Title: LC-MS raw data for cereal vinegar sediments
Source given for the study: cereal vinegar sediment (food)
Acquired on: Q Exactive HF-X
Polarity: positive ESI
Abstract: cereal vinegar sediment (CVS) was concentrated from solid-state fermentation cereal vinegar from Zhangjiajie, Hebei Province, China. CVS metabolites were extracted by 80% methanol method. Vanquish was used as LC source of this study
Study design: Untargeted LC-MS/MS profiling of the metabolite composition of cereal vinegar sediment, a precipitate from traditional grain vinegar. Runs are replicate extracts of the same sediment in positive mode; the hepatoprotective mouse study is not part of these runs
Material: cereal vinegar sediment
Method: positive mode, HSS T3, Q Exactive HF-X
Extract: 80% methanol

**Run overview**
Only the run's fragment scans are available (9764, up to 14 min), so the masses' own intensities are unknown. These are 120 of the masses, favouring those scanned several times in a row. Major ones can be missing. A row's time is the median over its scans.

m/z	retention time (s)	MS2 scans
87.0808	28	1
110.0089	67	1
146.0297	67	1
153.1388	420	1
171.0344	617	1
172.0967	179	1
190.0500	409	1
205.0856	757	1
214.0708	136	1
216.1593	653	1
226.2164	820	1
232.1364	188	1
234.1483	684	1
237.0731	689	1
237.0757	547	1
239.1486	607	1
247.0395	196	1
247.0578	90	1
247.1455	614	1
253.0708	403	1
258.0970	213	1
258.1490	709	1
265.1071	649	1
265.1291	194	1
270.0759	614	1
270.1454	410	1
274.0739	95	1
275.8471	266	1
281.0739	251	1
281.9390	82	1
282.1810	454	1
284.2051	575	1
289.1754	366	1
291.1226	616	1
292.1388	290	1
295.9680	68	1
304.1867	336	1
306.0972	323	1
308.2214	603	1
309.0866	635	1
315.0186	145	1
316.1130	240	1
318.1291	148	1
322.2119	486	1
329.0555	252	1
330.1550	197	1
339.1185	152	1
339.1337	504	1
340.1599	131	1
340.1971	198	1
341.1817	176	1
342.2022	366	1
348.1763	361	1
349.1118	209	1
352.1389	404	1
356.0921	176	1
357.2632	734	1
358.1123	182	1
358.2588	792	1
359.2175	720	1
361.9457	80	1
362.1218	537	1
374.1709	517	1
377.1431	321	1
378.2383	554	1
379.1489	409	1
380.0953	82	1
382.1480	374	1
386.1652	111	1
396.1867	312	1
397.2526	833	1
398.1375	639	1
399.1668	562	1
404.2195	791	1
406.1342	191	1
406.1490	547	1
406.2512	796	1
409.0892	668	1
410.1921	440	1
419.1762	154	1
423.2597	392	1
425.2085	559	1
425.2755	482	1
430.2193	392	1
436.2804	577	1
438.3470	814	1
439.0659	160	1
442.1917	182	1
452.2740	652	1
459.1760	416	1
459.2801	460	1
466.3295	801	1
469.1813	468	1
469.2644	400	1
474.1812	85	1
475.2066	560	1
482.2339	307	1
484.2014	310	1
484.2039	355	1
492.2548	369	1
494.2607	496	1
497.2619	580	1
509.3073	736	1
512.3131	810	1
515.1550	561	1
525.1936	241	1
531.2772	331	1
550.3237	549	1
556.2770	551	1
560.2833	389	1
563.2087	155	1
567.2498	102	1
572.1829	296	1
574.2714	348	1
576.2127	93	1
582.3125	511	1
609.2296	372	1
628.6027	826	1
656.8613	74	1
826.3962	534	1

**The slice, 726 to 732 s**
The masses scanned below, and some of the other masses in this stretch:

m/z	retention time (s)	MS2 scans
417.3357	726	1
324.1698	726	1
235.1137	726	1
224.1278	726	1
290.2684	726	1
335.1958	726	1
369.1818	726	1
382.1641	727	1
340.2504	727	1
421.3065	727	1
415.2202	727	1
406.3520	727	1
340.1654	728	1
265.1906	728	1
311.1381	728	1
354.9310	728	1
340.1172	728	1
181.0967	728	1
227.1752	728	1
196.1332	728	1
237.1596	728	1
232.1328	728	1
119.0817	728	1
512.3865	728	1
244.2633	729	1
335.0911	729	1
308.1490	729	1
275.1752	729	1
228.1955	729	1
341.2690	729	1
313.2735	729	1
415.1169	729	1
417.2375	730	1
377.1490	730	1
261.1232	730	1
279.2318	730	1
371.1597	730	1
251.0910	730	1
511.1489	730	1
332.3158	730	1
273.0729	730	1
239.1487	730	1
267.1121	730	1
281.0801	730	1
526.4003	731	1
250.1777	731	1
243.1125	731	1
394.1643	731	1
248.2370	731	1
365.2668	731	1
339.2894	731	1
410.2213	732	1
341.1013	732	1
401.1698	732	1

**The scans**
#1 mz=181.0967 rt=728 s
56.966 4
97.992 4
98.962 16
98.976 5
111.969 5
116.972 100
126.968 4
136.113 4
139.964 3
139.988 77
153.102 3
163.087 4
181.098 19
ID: Ion formula probably C9H13N2O2+. The call may need more than this one scan. Much of the strong signal is not assigned to this ion.

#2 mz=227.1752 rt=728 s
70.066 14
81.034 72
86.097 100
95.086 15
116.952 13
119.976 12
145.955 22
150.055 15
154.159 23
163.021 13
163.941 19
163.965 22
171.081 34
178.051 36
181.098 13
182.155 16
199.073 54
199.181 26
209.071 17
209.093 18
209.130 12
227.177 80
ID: Ion formula probably C12H23N2O2+.

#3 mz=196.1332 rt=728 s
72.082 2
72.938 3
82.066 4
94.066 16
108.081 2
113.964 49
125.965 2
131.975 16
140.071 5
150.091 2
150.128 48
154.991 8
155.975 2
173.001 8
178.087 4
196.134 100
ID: Ion formula C11H18NO2+; adduct and structure open.

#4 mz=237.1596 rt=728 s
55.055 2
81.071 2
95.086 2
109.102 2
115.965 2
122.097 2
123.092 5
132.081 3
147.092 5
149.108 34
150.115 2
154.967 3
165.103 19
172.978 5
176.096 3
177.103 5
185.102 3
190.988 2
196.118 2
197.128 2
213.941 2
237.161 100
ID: Ion formula probably C13H21N2O2+. This ion alone may not settle the call. Estimated probability 0.89.
Annotated peaks: 55.055 = C4H7+ (C9H14N2O2 lost); 81.071 = C6H9+ (C7H12N2O2 lost); 95.086 = C7H11+ (C6H10N2O2 lost); 109.102 = C8H13+ (C5H8N2O2 lost); 122.097 = C8H12N+ (C5H9NO2 lost); 123.092 = C7H11N2+ (C6H10O2 lost); 132.081 = C9H10N+ (C4H11NO2 lost); 147.092 = C9H11N2+ (C4H10O2 lost); 149.108 = C9H13N2+ (C4H8O2 lost); 165.103 = C9H13N2O+ (C4H8O lost); 176.096 = C10H12N2O+•; 177.103 = C10H13N2O+ (C3H8O lost); 197.128 = C10H17N2O2+ (C3H4 lost); 237.161 = C13H21N2O2+ (precursor)

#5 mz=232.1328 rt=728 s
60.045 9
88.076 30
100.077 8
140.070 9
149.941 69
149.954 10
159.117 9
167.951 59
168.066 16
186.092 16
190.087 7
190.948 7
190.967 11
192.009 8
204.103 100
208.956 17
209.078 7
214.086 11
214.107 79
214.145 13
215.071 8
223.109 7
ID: Losses from the precursor: C2H4 to 204.103, C2H6O to 186.092. Low-mass fragments fit 159.117 C12H15+, 100.077 C5H10NO+, 88.076 C4H10NO+, 60.045 C2H6NO+.

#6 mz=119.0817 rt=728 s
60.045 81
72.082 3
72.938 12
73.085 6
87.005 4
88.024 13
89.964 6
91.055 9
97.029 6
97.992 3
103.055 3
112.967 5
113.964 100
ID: Ion formula probably C4H11N2O2+. The call may need more than this one scan. Much of the strong signal is not assigned to this ion.

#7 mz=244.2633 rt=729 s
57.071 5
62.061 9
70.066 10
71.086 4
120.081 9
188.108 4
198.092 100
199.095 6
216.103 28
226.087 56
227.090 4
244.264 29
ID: C15H34NO+; most likely C15H33NO as [M+H]+. No structure assigned.

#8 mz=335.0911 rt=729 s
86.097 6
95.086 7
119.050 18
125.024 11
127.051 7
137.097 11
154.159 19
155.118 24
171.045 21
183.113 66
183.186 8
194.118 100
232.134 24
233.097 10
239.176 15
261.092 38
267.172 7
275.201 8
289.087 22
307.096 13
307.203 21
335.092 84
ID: Losses from the precursor: CH2O2 to 289.087, C2H2O3 to 261.092. Low-mass fragments fit 155.118 C8H15N2O+, 137.097 C9H13O+, 127.051 C5H7N2O2+, 125.024 C6H5O3+, 95.086 C7H11+, 86.097 C5H12N+. Tentative formulas, best first: C12H19N2O7S+ 0.42.

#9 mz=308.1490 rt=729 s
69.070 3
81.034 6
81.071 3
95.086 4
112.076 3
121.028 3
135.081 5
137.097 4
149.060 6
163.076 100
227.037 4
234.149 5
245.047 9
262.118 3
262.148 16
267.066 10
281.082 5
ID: Ion formula C16H22NO5+; adduct and structure open. Estimated probability 0.93.
Annotated peaks: 81.034 = C5H5O+; 95.086 = C7H11+; 135.081 = C9H11O+ (C7H11NO4 lost); 149.060 = C9H9O2+ (C7H13NO3 lost); 163.076 = C10H11O2+ (C6H11NO3 lost); 234.149 = C14H20NO2+ (C2H2O3 lost)

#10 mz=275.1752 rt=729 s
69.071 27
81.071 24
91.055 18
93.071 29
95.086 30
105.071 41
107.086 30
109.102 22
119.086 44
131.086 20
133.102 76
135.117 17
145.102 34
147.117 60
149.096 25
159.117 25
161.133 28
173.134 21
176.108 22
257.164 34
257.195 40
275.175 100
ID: Ion formula probably C16H23N2O2+. Estimated probability 0.56.
Annotated peaks: 69.071 = C5H9+; 81.071 = C6H9+ (C10H14N2O2 lost); 91.055 = C7H7+ (C9H16N2O2 lost); 93.071 = C7H9+ (C9H14N2O2 lost); 95.086 = C7H11+ (C9H12N2O2 lost); 105.071 = C8H9+ (C8H14N2O2 lost); 107.086 = C8H11+ (C8H12N2O2 lost); 109.102 = C8H13+ (C8H10N2O2 lost); 119.086 = C9H11+ (C7H12N2O2 lost); 131.086 = C10H11+ (C6H12N2O2 lost); 133.102 = C10H13+ (C6H10N2O2 lost); 135.117 = C10H15+ (C6H8N2O2 lost); 145.102 = C11H13+ (C5H10N2O2 lost); 147.117 = C11H15+ (C5H8N2O2 lost); 149.096 = C10H13O+ (C6H10N2O lost); 159.117 = C12H15+ (C4H8N2O2 lost); 161.133 = C12H17+ (C4H6N2O2 lost); 173.134 = C13H17+ (C3H6N2O2 lost); 176.108 = C11H14NO+ (C5H9NO lost); 275.175 = C16H23N2O2+ (precursor)

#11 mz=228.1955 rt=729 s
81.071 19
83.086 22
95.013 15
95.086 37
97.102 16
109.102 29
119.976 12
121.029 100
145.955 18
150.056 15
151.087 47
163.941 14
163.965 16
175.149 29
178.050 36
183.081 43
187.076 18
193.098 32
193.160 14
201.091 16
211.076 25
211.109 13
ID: Ion formula C13H26NO2+; adduct and structure open.

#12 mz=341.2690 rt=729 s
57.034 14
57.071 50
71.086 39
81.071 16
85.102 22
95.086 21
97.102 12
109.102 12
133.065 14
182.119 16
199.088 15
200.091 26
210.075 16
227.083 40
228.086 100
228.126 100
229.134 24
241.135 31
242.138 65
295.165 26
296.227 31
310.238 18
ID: Low-mass fragments fit 109.102 C8H13+, 97.102 C7H13+, 95.086 C7H11+, 85.102 C6H13+, 81.071 C6H9+, 71.086 C5H11+, 57.034 C3H5O+.

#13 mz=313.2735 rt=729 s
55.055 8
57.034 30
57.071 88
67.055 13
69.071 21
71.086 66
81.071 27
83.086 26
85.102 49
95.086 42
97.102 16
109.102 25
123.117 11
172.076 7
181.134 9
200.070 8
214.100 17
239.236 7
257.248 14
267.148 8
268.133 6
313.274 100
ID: Likely the lipid MG 16:0 (C19H38O4, [M+H-H2O]+). Estimated probability 0.82.
Annotated peaks: 55.055 = C4H7+; 57.034 = C3H5O+; 57.071 = C4H9+; 67.055 = C5H7+; 69.071 = C5H9+; 71.086 = C5H11+; 81.071 = C6H9+; 83.086 = C6H11+; 85.102 = C6H13+; 95.086 = C7H11+; 97.102 = C7H13+; 109.102 = C8H13+; 123.117 = C9H15+ (C10H22O3 lost); 257.248 = C16H33O2+ (C3H4O lost); 313.274 = C19H37O3+ (precursor)

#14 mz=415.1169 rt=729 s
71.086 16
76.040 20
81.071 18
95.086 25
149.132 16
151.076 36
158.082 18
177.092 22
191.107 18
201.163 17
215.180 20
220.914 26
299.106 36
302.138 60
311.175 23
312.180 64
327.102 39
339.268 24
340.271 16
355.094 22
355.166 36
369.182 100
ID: Low-mass fragments fit 158.082 C7H12NO3+, 95.086 C7H11+, 81.071 C6H9+, 76.040 C2H6NO2+.

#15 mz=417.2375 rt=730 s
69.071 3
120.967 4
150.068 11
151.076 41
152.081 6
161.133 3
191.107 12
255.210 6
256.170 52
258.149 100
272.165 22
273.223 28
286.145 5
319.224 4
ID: Tentative formulas, best first: C23H33N2O5+ 0.42.

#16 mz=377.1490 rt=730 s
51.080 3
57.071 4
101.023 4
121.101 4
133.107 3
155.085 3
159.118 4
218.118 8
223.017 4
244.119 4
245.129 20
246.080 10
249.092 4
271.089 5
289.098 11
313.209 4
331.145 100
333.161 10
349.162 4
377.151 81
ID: C22H21N2O4+ fits the precursor's mass; [M+H]+ of C22H20N2O4. Structure not assigned.
Annotated peaks: 101.023 = C4H5O3+; 218.118 = C13H16NO2+ (C9H5NO2 lost); 245.129 = C14H17N2O2+ (C8H4O2 lost); 246.080 = C16H10N2O+•; 271.089 = C18H11N2O+ (C4H10O3 lost); 289.098 = C18H13N2O2+ (C4H8O2 lost); 331.145 = C21H19N2O2+ (CH2O2 lost); 333.161 = C21H21N2O2+ (CO2 lost); 377.151 = C22H21N2O4+ (precursor)

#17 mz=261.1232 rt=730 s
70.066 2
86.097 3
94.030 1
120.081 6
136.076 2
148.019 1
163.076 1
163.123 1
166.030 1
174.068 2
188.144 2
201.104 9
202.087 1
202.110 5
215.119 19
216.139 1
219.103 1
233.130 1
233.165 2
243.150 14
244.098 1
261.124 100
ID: C14H17N2O3+; most likely C14H16N2O3 as [M+H]+. No structure assigned. Estimated probability 0.78.
Annotated peaks: 70.066 = C4H8N+ (C10H9NO3 lost); 86.097 = C5H12N+ (C9H5NO3 lost); 94.030 = C5H4NO+ (C9H13NO2 lost); 120.081 = C8H10N+ (C6H7NO3 lost); 136.076 = C8H10NO+ (C6H7NO2 lost); 163.076 = C10H11O2+ (C4H6N2O lost); 163.123 = C10H15N2+ (C4H2O3 lost); 174.068 = C11H10O2+•; 201.104 = C12H13N2O+ (C2H4O2 lost); 202.087 = C12H12NO2+ (C2H5NO lost); 202.110 = C12H14N2O+•; 215.119 = C13H15N2O+ (CH2O2 lost); 219.103 = C13H15O3+ (CH2N2 lost); 233.130 = C13H17N2O2+ (CO lost); 244.098 = C14H14NO3+ (NH3 lost); 261.124 = C14H17N2O3+ (precursor)

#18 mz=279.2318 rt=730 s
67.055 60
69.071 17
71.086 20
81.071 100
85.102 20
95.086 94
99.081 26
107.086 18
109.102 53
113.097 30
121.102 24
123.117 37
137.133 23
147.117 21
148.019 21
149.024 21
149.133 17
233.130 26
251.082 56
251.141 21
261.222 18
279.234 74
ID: Ion formula C18H31O2+; adduct and structure open. Estimated probability 1.00.
Annotated peaks: 67.055 = C5H7+; 69.071 = C5H9+; 71.086 = C5H11+; 81.071 = C6H9+ (C12H22O2 lost); 85.102 = C6H13+ (C12H18O2 lost); 95.086 = C7H11+ (C11H20O2 lost); 99.081 = C6H11O+ (C12H20O lost); 107.086 = C8H11+ (C10H20O2 lost); 109.102 = C8H13+ (C10H18O2 lost); 113.097 = C7H13O+ (C11H18O lost); 121.102 = C9H13+ (C9H18O2 lost); 123.117 = C9H15+ (C9H16O2 lost); 137.133 = C10H17+ (C8H14O2 lost); 147.117 = C11H15+ (C7H16O2 lost); 149.133 = C11H17+ (C7H14O2 lost); 261.222 = C18H29O+ (H2O lost); 279.234 = C18H31O2+ (precursor)

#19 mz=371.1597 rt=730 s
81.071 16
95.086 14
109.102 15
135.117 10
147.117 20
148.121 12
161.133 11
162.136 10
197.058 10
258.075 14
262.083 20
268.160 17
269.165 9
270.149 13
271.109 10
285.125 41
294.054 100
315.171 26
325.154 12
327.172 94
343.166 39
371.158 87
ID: Losses from the precursor: CO to 343.166, CO2 to 327.172. Tentative formulas, best first: C20H23N2O5+ 0.88. Top candidate: [M+H]+ of C20H22N2O5. If C20H23N2O5+: assigned ions: 343.166 C19H23N2O4+, 327.172 C19H23N2O3+, 315.171 C18H23N2O3+, 285.125 C16H17N2O3+, 271.109 C15H15N2O3+, 270.149 C17H20NO2+, 161.133 C12H17+, 147.117 C11H15+, 135.117 C10H15+, 109.102 C8H13+, 95.086 C7H11+, 81.071 C6H9+.

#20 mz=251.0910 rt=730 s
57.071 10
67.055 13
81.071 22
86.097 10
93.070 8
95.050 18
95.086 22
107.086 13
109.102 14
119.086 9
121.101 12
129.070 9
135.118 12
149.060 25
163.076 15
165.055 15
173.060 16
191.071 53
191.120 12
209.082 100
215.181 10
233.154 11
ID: Losses from the precursor: C2H2O to 209.082, C2H4O2 to 191.071. Low-mass fragments fit 129.070 C10H9+, 121.101 C9H13+, 119.086 C9H11+, 109.102 C8H13+, 107.086 C8H11+, 95.086 C7H11+, 95.050 C6H7O+, 93.070 C7H9+, 86.097 C5H12N+, 81.071 C6H9+, 67.055 C5H7+, 57.071 C4H9+.

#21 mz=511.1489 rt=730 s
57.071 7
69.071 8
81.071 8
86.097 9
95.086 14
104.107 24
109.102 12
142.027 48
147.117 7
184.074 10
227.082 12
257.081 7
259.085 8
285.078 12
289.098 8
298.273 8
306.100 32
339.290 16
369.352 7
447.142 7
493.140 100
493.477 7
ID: Losses from the precursor: H2O to 493.140. Tentative formulas, best first: C29H23N2O7+ 0.60. If C29H23N2O7+: assigned ions: 493.140 C29H21N2O6+, 289.098 C18H13N2O2+, 285.078 C16H13O5+, 257.081 C15H13O4+, 227.082 C13H11N2O2+, 95.086 C7H11+, 81.071 C6H9+, 69.071 C5H9+, 57.071 C4H9+.

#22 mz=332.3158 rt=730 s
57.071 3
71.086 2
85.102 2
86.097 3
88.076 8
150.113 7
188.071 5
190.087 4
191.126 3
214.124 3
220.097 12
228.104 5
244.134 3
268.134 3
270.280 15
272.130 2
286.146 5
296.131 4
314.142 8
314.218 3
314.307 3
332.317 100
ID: Ion formula probably C19H42NO3+.

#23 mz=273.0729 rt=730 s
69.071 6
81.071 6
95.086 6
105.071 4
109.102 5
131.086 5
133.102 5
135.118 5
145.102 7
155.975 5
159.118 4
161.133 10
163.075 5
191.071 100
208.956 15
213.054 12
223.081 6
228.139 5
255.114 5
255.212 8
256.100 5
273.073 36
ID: C13H14NaO5+; most likely C13H14O5 as [M+Na]+. No structure assigned. Estimated probability 0.96.
Annotated peaks: 69.071 = C5H9+; 81.071 = C6H9+ (C7H5NaO5 lost); 95.086 = C7H11+ (C6H3NaO5 lost); 105.071 = C8H9+ (C5H5NaO5 lost); 131.086 = C10H11+ (C3H3NaO5 lost); 133.102 = C10H13+ (C3HNaO5 lost); 145.102 = C11H13+ (C2HNaO5 lost); 163.075 = C10H11O2+ (C3H3NaO3 lost); 191.071 = C11H11O3+ (C2H3NaO2 lost); 213.054 = C11H10NaO3+ (C2H4O2 lost); 273.073 = C13H14NaO5+ (precursor)

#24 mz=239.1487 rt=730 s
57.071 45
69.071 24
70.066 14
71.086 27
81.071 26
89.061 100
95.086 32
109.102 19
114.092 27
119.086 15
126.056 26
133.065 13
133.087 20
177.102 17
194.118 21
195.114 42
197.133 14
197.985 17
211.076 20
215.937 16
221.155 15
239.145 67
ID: Low-mass fragments fit 133.087 C6H13O3+, 114.092 C6H12NO+, 109.102 C8H13+, 95.086 C7H11+, 89.061 C4H9O2+, 81.071 C6H9+, 71.086 C5H11+, 70.066 C4H8N+, 69.071 C5H9+. Often a marker: 133.087 (polyethylene glycol unit), 89.061 (polyethylene glycol unit); isomers are possible.

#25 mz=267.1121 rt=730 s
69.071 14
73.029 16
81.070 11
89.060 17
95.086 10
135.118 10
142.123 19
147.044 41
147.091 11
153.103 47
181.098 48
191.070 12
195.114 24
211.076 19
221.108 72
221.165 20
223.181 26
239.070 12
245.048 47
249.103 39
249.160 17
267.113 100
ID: Probably not a sample metabolite as such: calcium adduct ion, CaC10H22NO3Na+. Estimated probability 0.52.

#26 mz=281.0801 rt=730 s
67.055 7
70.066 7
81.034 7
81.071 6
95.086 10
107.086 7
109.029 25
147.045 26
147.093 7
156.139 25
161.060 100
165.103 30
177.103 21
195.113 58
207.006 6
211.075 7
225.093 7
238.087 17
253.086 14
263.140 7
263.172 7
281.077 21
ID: Ion formula probably C17H13O4+. Estimated probability 0.52.
Annotated peaks: 67.055 = C5H7+; 81.034 = C5H5O+; 109.029 = C6H5O2+ (C11H8O2 lost); 147.045 = C9H7O2+ (C8H6O2 lost); 161.060 = C10H9O2+ (C7H4O2 lost); 225.093 = C15H13O2+ (C2O2 lost); 253.086 = C16H13O3+ (CO lost)

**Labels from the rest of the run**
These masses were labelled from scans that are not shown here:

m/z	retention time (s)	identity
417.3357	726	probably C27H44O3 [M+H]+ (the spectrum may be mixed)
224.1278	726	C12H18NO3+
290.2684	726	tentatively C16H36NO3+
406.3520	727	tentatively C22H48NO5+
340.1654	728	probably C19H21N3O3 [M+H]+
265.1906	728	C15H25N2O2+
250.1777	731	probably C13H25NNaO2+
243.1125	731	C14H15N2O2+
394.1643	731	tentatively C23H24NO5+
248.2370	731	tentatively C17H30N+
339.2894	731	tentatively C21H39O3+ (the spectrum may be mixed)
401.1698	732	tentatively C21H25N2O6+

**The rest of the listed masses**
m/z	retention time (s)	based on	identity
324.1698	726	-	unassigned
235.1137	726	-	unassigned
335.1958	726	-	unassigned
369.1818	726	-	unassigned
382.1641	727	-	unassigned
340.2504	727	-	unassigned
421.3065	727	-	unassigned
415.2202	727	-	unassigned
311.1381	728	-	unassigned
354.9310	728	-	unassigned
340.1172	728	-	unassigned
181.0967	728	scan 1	tentatively C9H13N2O2+ (the spectrum may be mixed)
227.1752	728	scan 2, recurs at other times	tentatively C12H23N2O2+ (perhaps background, or a peak's tail)
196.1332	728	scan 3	probably C11H18NO2+
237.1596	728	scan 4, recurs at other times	tentatively C13H21N2O2+ (perhaps background, or a peak's tail)
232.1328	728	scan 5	unassigned
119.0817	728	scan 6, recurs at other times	tentatively C4H11N2O2+ (the spectrum may be mixed) (perhaps background, or a peak's tail)
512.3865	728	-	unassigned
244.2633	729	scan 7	probably C15H33NO [M+H]+
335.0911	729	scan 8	unassigned
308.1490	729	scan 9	C16H22NO5+
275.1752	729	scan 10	tentatively C16H23N2O2+
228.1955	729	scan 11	probably C13H26NO2+
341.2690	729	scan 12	unassigned
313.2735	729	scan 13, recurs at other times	likely MG 16:0, C19H38O4 [M+H-H2O]+ (perhaps background, or a peak's tail)
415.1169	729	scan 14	unassigned
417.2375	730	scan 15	unassigned
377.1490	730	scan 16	probably C22H20N2O4 [M+H]+
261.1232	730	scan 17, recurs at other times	probably C14H16N2O3 [M+H]+ (perhaps background, or a peak's tail)
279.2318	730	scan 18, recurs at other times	C18H31O2+ (perhaps background, or a peak's tail)
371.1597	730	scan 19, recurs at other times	unassigned (perhaps background, or a peak's tail)
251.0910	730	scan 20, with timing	probably [M+H]+ of the molecule that gives 273.0729 (C13H14O5)
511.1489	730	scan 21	unassigned
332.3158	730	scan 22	tentatively C19H42NO3+
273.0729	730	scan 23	probably C13H14O5 [M+Na]+
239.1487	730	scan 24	unassigned
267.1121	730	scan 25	probably a calcium adduct ion
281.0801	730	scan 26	tentatively C17H13O4+
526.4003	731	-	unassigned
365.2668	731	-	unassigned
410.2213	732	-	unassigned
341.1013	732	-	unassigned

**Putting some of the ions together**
- At 730 s, 2 masses probably come from one molecule, C13H14O5: 273.0729 [M+Na]+ and 251.0910 [M+H]+.